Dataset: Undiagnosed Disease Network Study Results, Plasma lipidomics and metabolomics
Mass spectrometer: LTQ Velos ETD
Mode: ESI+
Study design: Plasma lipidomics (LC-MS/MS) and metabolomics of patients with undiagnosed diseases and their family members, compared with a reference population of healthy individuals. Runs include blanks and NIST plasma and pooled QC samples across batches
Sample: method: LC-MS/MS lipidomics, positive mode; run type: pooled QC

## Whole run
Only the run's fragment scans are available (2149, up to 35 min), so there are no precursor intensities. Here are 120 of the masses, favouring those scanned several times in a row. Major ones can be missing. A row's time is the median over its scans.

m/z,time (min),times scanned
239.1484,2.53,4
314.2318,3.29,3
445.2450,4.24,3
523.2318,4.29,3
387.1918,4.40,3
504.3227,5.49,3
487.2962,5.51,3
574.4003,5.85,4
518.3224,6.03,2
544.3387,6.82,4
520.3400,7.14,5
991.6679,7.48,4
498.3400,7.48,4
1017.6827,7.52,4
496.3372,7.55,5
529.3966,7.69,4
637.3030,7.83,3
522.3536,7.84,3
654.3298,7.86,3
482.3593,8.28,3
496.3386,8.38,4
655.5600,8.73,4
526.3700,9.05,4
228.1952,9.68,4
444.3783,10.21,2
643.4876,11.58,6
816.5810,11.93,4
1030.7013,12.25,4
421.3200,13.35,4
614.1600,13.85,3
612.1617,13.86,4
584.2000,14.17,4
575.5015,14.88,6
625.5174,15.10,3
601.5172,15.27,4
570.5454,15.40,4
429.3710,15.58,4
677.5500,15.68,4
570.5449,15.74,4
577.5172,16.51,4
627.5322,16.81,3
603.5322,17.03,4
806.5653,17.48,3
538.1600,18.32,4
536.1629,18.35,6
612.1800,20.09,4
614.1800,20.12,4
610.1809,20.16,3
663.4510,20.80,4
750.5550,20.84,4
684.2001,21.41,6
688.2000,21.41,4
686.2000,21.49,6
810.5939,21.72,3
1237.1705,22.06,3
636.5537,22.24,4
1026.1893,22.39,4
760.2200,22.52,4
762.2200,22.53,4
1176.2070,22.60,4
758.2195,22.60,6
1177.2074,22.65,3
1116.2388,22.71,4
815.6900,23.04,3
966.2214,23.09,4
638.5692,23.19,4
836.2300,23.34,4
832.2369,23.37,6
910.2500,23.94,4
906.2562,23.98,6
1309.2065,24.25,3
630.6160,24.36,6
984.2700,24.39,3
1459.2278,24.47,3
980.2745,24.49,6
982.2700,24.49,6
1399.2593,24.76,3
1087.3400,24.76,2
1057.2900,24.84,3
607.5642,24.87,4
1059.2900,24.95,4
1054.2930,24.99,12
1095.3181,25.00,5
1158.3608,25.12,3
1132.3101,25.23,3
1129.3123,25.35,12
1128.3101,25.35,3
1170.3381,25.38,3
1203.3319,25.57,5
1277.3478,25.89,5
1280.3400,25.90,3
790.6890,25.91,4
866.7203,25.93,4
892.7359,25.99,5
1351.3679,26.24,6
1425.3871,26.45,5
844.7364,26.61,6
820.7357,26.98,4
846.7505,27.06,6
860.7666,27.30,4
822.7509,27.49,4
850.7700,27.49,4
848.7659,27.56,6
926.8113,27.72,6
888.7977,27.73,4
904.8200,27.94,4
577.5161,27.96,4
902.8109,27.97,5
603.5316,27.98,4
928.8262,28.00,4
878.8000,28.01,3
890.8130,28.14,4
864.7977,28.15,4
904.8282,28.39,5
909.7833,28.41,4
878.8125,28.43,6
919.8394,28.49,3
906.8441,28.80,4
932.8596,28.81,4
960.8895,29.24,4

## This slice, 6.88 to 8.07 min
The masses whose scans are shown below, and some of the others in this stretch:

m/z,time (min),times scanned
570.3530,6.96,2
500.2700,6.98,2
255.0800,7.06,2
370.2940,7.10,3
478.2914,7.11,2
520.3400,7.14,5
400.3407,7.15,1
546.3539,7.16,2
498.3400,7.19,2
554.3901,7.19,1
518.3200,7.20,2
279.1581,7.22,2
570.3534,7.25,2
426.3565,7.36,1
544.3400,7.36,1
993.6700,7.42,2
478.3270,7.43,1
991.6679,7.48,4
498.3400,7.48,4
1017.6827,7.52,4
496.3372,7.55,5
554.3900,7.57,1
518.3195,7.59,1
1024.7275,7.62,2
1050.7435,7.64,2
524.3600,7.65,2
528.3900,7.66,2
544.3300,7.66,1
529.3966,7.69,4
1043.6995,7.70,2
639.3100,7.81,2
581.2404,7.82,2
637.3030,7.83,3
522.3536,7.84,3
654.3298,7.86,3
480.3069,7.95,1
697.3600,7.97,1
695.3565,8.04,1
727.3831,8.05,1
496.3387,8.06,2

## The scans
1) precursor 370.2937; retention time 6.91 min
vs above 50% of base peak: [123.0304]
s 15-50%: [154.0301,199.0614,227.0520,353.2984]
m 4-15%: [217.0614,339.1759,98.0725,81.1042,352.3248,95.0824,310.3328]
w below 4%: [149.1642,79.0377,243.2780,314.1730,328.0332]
Ion formula probably C21H40NO4+.

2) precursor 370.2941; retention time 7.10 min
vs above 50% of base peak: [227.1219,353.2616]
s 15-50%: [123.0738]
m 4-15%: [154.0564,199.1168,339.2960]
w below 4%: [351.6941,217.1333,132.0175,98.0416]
The ion is C21H40NO4+. A better scan would help confirm this. Some main peaks are unassigned, so the spectrum may be mixed.

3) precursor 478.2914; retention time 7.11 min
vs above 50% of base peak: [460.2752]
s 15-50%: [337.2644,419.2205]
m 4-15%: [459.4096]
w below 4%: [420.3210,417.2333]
The ion is C23H45NO7P+. A better scan would help confirm this.

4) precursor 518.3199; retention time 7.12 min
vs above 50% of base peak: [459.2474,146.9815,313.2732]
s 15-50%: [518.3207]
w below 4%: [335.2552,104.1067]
Tentatively the lipid LPC 16:0 (C24H50NO7P, [M+Na]+).
Fragment ions: 146.9815 C2H5NaO4P+; 313.2732 C19H37O3+; 459.2474 C21H41NaO7P+ loss of C3H9N; 518.3207 precursor

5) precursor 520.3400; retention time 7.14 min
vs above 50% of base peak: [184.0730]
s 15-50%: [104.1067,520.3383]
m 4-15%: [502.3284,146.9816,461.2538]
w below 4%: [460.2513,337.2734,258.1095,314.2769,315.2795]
Ion C26H51NO7P+, likely [M+H]+ of C26H50NO7P; structure open. Class: Glycerophospholipids.
Fragment ions: 104.1067 C5H14NO+; 184.0730 C5H15NO4P+; 502.3284 C26H49NO6P+ loss of H2O; 520.3383 precursor

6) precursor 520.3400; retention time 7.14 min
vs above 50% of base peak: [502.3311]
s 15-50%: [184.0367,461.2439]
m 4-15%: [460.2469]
Ion formula probably C26H51NO7P+. A better scan would help confirm this.
Fragment ions: 184.0367 C4H11NO5P+; 502.3311 C26H49NO6P+ loss of H2O

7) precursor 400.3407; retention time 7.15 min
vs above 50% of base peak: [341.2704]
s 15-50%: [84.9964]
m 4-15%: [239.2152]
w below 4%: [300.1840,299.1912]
The ion is C23H46NO4+. A better scan would help confirm this.

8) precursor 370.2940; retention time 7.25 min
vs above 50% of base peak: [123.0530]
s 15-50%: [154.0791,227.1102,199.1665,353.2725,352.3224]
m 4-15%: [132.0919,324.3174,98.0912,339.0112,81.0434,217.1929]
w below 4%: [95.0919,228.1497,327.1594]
Ion formula probably C21H40NO4+.

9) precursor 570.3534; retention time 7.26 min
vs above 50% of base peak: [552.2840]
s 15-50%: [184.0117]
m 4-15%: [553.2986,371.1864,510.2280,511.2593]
Ion formula probably C30H53NO7P+. A better scan would help confirm this. Some main peaks are unassigned, so the spectrum may be mixed.

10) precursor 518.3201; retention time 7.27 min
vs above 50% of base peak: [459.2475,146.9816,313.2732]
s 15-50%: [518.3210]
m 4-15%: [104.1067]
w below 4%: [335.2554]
Tentatively the lipid LPC 16:0 (C24H50NO7P, [M+Na]+).
Fragment ions: 104.1067 C5H14NO+; 146.9816 C2H5NaO4P+; 313.2732 C19H37O3+; 459.2475 C21H41NaO7P+ loss of C3H9N; 518.3210 precursor

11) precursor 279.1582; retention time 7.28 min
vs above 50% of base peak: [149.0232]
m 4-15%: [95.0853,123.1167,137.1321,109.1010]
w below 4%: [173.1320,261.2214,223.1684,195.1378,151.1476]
Ion C16H23O4+, likely [M+H]+ of C16H22O4; structure open. Class: Benzene and substituted derivatives.
Fragment ions: 95.0853 C7H11+; 109.1010 C8H13+; 123.1167 C9H15+; 137.1321 C10H17+; 149.0232 C8H5O3+

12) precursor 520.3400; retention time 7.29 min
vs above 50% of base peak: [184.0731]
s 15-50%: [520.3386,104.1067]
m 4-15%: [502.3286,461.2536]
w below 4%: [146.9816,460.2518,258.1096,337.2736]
Ion C26H51NO7P+, likely [M+H]+ of C26H50NO7P; structure open. Class: Glycerophospholipids.
Fragment ions: 104.1067 C5H14NO+; 184.0731 C5H15NO4P+; 502.3286 C26H49NO6P+ loss of H2O; 520.3386 precursor

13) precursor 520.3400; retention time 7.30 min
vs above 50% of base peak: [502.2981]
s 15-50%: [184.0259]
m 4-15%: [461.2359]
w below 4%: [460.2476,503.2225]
Ion formula probably C26H51NO7P+. A better scan would help confirm this. Some main peaks are unassigned, so the spectrum may be mixed.

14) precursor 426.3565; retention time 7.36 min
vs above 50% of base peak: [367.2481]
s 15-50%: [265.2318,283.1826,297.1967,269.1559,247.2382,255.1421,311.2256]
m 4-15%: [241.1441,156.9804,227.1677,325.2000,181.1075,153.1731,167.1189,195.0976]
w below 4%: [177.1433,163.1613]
The ion is C25H48NO4+. A better scan would help confirm this. Some main peaks are unassigned, so the spectrum may be mixed.

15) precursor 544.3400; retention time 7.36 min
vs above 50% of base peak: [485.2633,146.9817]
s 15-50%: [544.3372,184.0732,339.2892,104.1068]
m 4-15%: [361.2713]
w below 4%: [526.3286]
Tentatively the lipid LPC 20:4 (C28H50NO7P, [M+H]+). A better scan would help confirm this.
Fragment ions: 104.1068 C5H14NO+; 184.0732 C5H15NO4P+; 339.2892 C21H39O3+; 361.2713 C23H37O3+; 485.2633 C25H42O7P+ loss of C3H9N; 544.3372 precursor

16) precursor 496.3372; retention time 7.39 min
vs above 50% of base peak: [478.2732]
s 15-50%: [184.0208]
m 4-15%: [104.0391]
The ion is C24H51NO7P+. A better scan would help confirm this. Some main peaks are unassigned, so the spectrum may be mixed.

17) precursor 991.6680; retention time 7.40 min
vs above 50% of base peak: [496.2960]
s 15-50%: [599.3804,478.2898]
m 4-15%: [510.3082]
The ion is C48H101N2O14P2+. A better scan would help confirm this.
Fragment ions: 599.3804 C29H61O8P2+

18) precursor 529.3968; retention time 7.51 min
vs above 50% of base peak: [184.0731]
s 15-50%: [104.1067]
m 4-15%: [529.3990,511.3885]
Fragments with one fitting formula: 104.1067 C5H14NO+. Formula candidates: C25H58N2O7P+ 0.33. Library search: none.

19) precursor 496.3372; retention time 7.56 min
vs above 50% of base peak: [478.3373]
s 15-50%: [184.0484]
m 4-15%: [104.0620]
The ion is C24H51NO7P+. A better scan would help confirm this. Some main peaks are unassigned, so the spectrum may be mixed.

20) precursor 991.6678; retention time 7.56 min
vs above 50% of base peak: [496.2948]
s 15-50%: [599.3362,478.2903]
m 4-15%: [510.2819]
The ion is C48H101N2O14P2+. A better scan would help confirm this.

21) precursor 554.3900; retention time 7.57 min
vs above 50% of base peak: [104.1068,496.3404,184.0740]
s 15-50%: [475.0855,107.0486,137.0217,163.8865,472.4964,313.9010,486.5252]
Ion formula probably C26H57N3O7P+. A better scan would help confirm this.
Fragment ions: 104.1068 C5H14NO+; 107.0486 C7H7O+; 137.0217 C5H3N3O2+•; 184.0740 C5H15NO4P+; 496.3404 C24H51NO7P+ loss of C2H6N2

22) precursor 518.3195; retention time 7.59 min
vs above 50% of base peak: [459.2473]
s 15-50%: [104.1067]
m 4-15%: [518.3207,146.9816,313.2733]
Likely the lipid LPC 16:0 (C24H50NO7P, [M+Na]+).
Fragment ions: 104.1067 C5H14NO+; 146.9816 C2H5NaO4P+; 313.2733 C19H37O3+; 459.2473 C21H41NaO7P+ loss of C3H9N; 518.3207 precursor

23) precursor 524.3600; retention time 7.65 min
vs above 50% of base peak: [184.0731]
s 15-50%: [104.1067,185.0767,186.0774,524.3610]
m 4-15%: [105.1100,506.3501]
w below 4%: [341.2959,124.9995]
Ion formula probably C26H53NO7P+. Class: Glycerophospholipids. What was isolated is the M+2 isotope of that ion.

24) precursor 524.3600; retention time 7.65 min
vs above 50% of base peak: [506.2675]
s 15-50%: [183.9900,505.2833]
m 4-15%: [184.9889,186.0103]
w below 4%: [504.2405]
The ion is C26H53NO7P+. What was isolated is the M+2 isotope of that ion.

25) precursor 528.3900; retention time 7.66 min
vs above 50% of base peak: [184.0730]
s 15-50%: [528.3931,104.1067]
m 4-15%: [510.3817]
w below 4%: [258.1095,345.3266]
Precursor loses H2O to 510.3817. Fragments with one fitting formula: 104.1067 C5H14NO+. Formula: undetermined. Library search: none.

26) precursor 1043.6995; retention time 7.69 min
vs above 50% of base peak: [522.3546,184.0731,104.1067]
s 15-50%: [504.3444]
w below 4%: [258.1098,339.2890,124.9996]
The ion is C52H105N2O14P2+. Class: Glycerophospholipids.
Fragment ions: 104.1067 C5H14NO+; 184.0731 C5H15NO4P+

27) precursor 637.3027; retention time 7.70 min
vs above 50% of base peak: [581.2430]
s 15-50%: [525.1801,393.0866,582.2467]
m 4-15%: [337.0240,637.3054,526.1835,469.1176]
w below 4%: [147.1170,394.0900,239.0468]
Ion formula probably C33H51O8P2+.
Fragment ions: 393.0866 C15H23O8P2+; 469.1176 C21H27O8P2+; 525.1801 C25H35O8P2+; 581.2430 C29H43O8P2+ loss of C4H8; 637.3054 precursor

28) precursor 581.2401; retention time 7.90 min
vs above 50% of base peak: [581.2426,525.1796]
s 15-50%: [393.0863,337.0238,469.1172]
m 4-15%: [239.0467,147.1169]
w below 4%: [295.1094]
Precursor loses C4H8 to 525.1796. Formula candidates: C25H41O15+ 0.61. Top candidate: [M+H]+ of C25H40O15. Assuming C25H41O15+: assigned product ions: 525.1796 C21H33O15+, 469.1172 C17H25O15+, 393.0863 C11H21O15+, 147.1169 C11H15+. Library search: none.

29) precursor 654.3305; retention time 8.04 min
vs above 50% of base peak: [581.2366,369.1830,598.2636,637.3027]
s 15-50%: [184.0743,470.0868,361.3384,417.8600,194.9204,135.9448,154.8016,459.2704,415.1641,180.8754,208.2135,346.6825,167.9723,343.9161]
Ion formula probably C33H54NO8P2+. A better scan would help confirm this.

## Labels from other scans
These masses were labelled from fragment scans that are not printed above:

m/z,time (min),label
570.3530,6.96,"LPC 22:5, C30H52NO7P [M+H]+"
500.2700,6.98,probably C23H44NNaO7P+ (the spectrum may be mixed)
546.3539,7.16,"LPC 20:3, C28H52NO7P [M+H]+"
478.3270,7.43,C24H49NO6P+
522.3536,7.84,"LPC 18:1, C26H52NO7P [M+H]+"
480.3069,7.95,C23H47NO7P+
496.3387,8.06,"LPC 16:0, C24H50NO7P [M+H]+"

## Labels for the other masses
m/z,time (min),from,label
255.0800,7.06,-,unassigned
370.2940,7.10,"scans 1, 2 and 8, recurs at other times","tentatively C21H40NO4+ (perhaps background, or a peak's tail)"
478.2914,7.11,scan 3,probably C23H45NO7P+
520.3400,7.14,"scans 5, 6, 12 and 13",probably C26H50NO7P [M+H]+
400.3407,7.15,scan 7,probably C23H46NO4+
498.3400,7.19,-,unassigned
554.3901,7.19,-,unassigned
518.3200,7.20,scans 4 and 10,"tentatively LPC 16:0, C24H50NO7P [M+Na]+"
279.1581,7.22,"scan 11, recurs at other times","probably C16H22O4 [M+H]+ (perhaps background, or a peak's tail)"
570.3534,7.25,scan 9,tentatively C30H53NO7P+ (the spectrum may be mixed)
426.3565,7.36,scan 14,probably C25H48NO4+ (the spectrum may be mixed)
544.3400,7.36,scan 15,"tentatively LPC 20:4, C28H50NO7P [M+H]+"
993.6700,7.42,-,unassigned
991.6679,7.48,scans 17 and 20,probably C48H101N2O14P2+
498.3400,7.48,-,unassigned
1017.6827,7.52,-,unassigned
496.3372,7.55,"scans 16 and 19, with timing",probably [M+H]+ of the molecule that gives 518.3195 (likely LPC 16:0)
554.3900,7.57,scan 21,tentatively C26H57N3O7P+
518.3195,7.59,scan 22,"likely LPC 16:0, C24H50NO7P [M+Na]+"
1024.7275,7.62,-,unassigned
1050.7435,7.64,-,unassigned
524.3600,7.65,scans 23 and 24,perhaps an isotope peak of C26H53NO7P+
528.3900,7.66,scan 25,unassigned
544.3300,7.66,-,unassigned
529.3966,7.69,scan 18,unassigned
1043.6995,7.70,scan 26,C52H105N2O14P2+
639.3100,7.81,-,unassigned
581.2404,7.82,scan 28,unassigned
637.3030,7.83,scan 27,tentatively C33H51O8P2+
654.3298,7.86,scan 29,tentatively C33H54NO8P2+
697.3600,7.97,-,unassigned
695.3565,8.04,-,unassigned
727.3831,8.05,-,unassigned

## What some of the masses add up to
- At 7.59 min, 2 masses probably come from one molecule, likely LPC 16:0 (C24H50NO7P): 518.3195 [M+Na]+ and 496.3372 [M+H]+.